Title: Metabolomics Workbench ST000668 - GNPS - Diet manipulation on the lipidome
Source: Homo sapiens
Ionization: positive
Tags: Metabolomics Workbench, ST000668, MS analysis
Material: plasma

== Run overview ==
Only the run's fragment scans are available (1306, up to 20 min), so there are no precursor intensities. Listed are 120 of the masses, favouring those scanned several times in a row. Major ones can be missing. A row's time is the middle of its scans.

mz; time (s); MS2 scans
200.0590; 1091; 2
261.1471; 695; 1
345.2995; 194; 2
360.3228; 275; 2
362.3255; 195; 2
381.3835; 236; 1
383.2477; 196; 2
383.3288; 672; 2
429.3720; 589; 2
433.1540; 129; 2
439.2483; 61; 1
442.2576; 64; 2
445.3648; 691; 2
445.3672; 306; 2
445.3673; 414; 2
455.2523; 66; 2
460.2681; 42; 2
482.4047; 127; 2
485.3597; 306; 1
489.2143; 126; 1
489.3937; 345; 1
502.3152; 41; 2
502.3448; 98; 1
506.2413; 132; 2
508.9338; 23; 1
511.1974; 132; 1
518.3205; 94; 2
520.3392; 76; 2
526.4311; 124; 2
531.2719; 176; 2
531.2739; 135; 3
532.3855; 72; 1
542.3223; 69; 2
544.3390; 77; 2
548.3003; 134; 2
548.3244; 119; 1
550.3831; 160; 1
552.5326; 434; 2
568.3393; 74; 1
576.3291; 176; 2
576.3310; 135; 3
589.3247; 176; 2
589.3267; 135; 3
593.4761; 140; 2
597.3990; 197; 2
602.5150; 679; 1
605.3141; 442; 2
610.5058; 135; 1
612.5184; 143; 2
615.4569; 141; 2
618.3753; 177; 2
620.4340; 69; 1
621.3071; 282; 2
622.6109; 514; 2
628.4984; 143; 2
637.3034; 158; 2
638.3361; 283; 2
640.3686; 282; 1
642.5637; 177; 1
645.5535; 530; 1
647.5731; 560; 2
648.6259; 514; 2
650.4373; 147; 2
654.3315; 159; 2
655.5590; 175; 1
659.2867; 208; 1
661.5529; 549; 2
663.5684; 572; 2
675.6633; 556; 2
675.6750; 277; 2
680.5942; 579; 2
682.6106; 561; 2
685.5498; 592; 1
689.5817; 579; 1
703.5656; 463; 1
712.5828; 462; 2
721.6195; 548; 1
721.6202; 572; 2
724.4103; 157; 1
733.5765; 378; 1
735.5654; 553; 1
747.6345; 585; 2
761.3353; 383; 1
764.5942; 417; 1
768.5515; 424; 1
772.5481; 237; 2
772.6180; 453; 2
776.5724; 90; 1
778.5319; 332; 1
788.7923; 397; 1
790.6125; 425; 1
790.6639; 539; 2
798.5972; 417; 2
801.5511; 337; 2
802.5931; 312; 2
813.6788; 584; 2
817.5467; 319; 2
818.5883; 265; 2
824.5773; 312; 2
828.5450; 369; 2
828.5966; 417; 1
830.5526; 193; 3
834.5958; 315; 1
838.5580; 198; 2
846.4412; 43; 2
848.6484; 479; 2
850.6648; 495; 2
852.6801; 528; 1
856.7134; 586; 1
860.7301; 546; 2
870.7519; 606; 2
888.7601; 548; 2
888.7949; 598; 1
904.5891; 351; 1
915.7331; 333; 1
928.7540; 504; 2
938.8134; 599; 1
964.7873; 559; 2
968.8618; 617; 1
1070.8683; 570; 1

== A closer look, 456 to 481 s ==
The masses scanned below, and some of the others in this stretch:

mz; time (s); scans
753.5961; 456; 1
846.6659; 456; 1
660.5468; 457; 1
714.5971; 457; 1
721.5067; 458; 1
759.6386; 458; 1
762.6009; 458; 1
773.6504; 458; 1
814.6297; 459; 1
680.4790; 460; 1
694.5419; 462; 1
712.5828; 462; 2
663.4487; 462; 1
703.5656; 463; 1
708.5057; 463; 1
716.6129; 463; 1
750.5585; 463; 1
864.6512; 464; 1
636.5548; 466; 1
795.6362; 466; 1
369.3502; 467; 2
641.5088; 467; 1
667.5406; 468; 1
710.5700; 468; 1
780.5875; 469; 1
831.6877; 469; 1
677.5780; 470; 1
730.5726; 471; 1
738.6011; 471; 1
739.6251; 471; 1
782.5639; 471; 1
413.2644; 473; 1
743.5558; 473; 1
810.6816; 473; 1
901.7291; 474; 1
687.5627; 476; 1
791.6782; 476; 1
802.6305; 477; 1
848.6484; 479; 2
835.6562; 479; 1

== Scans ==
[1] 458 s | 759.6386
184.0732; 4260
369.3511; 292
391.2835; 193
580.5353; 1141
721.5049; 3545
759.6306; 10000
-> [M+H]+ of SM 38:1;O2, C43H87N2O6P (rule-based lipid annotation).
Peak assignments: m/z 759.6306 C43H88N2O6P+ (precursor); m/z 369.3511 C27H45+; m/z 184.0732 C5H15NO4P+

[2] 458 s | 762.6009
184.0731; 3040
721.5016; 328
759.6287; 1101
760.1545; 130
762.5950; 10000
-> phosphatidylcholine; PC 34:0; C42H84NO8P; [M+H]+. Only the total of carbons and double bonds is known.
Peak assignments: m/z 762.5950 C42H85NO8P+ (precursor); m/z 184.0731 C5H15NO4P+

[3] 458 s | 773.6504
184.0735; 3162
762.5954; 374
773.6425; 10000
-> Level 3: SM 39:1;O2 | C44H89N2O6P | [M+H]+.
Peak assignments: m/z 773.6425 C44H90N2O6P+ (precursor); m/z 184.0735 C5H15NO4P+

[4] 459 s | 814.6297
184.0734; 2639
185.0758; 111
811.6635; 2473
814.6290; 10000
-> Lipid: PC 38:2 (C46H88NO8P, [M+H]+). Only the total of carbons and double bonds is known.
Peak assignments: m/z 814.6290 C46H89NO8P+ (precursor); m/z 184.0734 C5H15NO4P+

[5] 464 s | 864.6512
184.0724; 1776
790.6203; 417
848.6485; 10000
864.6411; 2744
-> Tentative composition C50H91NO8P+. This scan alone may not settle the call.

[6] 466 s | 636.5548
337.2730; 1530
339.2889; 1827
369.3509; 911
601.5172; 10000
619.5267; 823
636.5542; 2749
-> Likely formula C39H70O5 ([M+NH4]+, ion C39H74NO5+). Likely class: Glycerolipids.
Peak assignments: m/z 636.5542 C39H74NO5+ (precursor); m/z 619.5267 C39H71O5+ (loss of NH3); m/z 601.5172 C39H69O4+ (loss of H2O + NH3); m/z 339.2889 C21H39O3+; m/z 337.2730 C21H37O3+

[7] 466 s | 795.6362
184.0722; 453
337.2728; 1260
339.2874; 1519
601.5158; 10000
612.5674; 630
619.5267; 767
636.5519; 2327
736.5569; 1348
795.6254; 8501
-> Tentative composition C44H89N2NaO6P+. This scan alone may not settle the call.

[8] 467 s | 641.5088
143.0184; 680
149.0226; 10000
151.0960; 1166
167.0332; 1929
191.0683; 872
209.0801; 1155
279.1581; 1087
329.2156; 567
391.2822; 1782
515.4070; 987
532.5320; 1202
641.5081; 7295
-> Comes out with scan 6, and the two masses fit one molecule, C39H70O5, as [M+NH4]+ there and [M+Na]+ here. So this ion is probably C39H70NaO5+.
Peak assignments: m/z 641.5081 C39H70NaO5+ (precursor); m/z 279.1581 C16H23O4+; m/z 209.0801 C11H13O4+; m/z 191.0683 C9H12NaO3+; m/z 167.0332 C8H7O4+; m/z 151.0960 C6H15O4+; m/z 149.0226 C8H5O3+

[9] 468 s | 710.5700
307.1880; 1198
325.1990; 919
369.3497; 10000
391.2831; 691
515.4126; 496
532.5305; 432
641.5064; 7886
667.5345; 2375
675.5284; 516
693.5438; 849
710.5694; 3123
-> Likely formula C45H72O5 ([M+NH4]+, ion C45H76NO5+).
Peak assignments: m/z 710.5694 C45H76NO5+ (precursor); m/z 693.5438 C45H73O5+ (loss of NH3); m/z 391.2831 C24H39O4+; m/z 369.3497 C27H45+; m/z 325.1990 C18H29O5+; m/z 307.1880 C18H27O4+

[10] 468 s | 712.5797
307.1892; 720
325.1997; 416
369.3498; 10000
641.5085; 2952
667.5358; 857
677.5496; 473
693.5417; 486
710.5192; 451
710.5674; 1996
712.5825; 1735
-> Tentative composition C45H78NO5+. This scan alone may not settle the call.
Peak assignments: m/z 712.5825 C45H78NO5+ (precursor); m/z 677.5496 C45H73O4+ (loss of H2O + NH3); m/z 641.5085 C41H69O5+ (loss of C4H9N); m/z 369.3498 C27H45+; m/z 325.1997 C18H29O5+; m/z 307.1892 C18H27O4+

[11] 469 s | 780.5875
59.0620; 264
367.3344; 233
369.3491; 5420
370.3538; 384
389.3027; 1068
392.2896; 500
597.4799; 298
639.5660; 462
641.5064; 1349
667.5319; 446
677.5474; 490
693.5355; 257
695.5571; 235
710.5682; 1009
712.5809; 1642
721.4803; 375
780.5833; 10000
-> Tentative composition C45H83NO7P+.
Peak assignments: m/z 780.5833 C45H83NO7P+ (precursor); m/z 639.5660 C43H75O3+; m/z 392.2896 C20H43NO4P+; m/z 389.3027 C25H41O3+; m/z 369.3491 C27H45+; m/z 367.3344 C27H43+

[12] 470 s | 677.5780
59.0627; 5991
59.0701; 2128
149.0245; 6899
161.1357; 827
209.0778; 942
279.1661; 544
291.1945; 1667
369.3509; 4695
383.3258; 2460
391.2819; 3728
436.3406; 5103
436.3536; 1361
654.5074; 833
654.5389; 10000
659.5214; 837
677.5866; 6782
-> Tentative composition C41H77N2O5+. This ion alone may not settle the call.

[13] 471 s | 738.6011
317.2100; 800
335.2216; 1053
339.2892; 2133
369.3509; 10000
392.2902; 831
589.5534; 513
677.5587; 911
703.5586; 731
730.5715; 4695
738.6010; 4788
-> Likely formula C47H76O5 ([M+NH4]+, ion C47H80NO5+). Likely class: Steroids and steroid derivatives.
Peak assignments: m/z 738.6010 C47H80NO5+ (precursor); m/z 589.5534 C39H73O3+; m/z 369.3509 C27H45+; m/z 339.2892 C21H39O3+; m/z 335.2216 C20H31O4+; m/z 317.2100 C20H29O3+

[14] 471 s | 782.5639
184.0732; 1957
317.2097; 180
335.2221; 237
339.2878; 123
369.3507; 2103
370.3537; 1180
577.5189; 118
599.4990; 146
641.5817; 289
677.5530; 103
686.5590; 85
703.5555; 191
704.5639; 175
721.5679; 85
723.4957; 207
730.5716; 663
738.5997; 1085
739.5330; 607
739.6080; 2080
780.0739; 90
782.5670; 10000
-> Tentatively the lipid PC 36:4 (C44H80NO8P, [M+H]+).

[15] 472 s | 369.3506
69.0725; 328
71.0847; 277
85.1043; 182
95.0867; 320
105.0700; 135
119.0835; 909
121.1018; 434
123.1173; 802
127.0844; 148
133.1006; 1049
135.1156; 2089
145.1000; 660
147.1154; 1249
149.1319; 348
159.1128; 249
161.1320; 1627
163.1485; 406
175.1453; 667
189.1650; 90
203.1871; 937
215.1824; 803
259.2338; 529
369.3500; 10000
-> Ion formula C27H45+; adduct and structure open. Possibly formed in the source.
Peak assignments: m/z 369.3500 C27H45+ (precursor); m/z 163.1485 C12H19+; m/z 161.1320 C12H17+; m/z 149.1319 C11H17+; m/z 145.1000 C11H13+; m/z 135.1156 C10H15+; m/z 133.1006 C10H13+; m/z 123.1173 C9H15+; m/z 121.1018 C9H13+; m/z 105.0700 C8H9+; m/z 71.0847 C5H11+

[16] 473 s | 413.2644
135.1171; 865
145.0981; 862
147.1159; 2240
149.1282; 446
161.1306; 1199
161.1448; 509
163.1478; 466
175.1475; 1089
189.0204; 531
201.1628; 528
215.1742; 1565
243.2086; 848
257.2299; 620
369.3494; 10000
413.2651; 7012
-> Likely formula C24H38O4 ([M+Na]+, ion C24H38NaO4+). Some main peaks are unassigned, so the spectrum may be mixed.

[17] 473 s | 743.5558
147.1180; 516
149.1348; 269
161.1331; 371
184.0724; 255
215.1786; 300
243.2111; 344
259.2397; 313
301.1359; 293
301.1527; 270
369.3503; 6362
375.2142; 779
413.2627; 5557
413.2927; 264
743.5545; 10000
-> Comes out with scan 13, and the two masses fit one molecule, C47H76O5, as [M+NH4]+ there and [M+Na]+ here. The ion is then C47H76NaO5+.
Peak assignments: m/z 743.5545 C47H76NaO5+ (precursor); m/z 413.2627 C24H38NaO4+; m/z 243.2111 C18H27+; m/z 215.1786 C16H23+; m/z 161.1331 C12H17+

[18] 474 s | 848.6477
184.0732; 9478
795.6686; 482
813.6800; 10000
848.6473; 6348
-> ether phosphatidylcholine; PC O-42:6; C50H90NO7P; [M+H]+.
Peak assignments: m/z 848.6473 C50H91NO7P+ (precursor); m/z 184.0732 C5H15NO4P+

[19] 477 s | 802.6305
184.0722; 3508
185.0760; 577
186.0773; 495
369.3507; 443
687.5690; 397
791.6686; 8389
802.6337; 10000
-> Tentative composition C45H89NO8P+.

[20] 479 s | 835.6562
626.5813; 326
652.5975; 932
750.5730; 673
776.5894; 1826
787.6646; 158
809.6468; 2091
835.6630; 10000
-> Likely formula C47H93N2O6P ([M+Na]+, ion C47H93N2NaO6P+). Likely class: Sphingolipids.
Peak assignments: m/z 835.6630 C47H93N2NaO6P+ (precursor); m/z 776.5894 C44H84NNaO6P+ (loss of C3H9N); m/z 750.5730 C42H82NNaO6P+ (loss of C5H11N); m/z 626.5813 C40H77NNaO2+

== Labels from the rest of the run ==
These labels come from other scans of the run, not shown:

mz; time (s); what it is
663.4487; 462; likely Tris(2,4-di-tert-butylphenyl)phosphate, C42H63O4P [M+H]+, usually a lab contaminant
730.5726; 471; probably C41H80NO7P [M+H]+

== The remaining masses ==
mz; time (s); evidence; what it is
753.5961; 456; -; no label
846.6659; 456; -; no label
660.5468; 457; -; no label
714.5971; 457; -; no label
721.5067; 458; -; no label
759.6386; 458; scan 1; SM 38:1;O2, C43H87N2O6P [M+H]+
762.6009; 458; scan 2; PC 34:0, C42H84NO8P [M+H]+
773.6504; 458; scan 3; SM 39:1;O2, C44H89N2O6P [M+H]+
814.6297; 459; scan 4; PC 38:2, C46H88NO8P [M+H]+
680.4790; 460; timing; probably [M+NH4]+ of the molecule that gives 663.4487 (likely Tris(2,4-di-tert-butylphenyl)phosphate), usually a lab contaminant
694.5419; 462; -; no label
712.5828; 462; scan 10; tentatively C45H78NO5+
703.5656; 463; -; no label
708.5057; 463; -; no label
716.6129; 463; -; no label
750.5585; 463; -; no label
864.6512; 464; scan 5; tentatively C50H91NO8P+
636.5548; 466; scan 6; probably C39H70O5 [M+NH4]+
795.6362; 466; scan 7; tentatively C44H89N2NaO6P+
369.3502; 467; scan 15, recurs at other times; C27H45+ (perhaps background, or a peak's tail)
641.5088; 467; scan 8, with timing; probably [M+Na]+ of the molecule that gives 636.5548 (C39H70O5)
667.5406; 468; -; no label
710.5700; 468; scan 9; probably C45H72O5 [M+NH4]+
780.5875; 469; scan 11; tentatively C45H83NO7P+
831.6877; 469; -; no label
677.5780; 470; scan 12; tentatively C41H77N2O5+
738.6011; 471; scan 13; probably C47H76O5 [M+NH4]+
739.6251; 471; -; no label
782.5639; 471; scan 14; tentatively PC 36:4, C44H80NO8P [M+H]+
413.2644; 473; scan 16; probably C24H38O4 [M+Na]+ (the spectrum may be mixed)
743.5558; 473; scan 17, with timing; probably [M+Na]+ of the molecule that gives 738.6011 (C47H76O5)
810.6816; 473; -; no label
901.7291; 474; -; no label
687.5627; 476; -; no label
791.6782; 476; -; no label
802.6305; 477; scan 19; tentatively C45H89NO8P+
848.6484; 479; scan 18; PC O-42:6, C50H90NO7P [M+H]+
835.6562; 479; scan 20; probably C47H93N2O6P [M+Na]+

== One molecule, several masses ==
- At 462 s, 2 masses probably come from one molecule, likely Tris(2,4-di-tert-butylphenyl)phosphate (C42H63O4P), usually a lab contaminant: 663.4487 [M+H]+ and 680.4790 [M+NH4]+.
- At 466 s, 2 masses probably come from one molecule, C39H70O5: 636.5548 [M+NH4]+ and 641.5088 [M+Na]+.
- At 471 s, 2 masses probably come from one molecule, C47H76O5: 738.6011 [M+NH4]+ and 743.5558 [M+Na]+.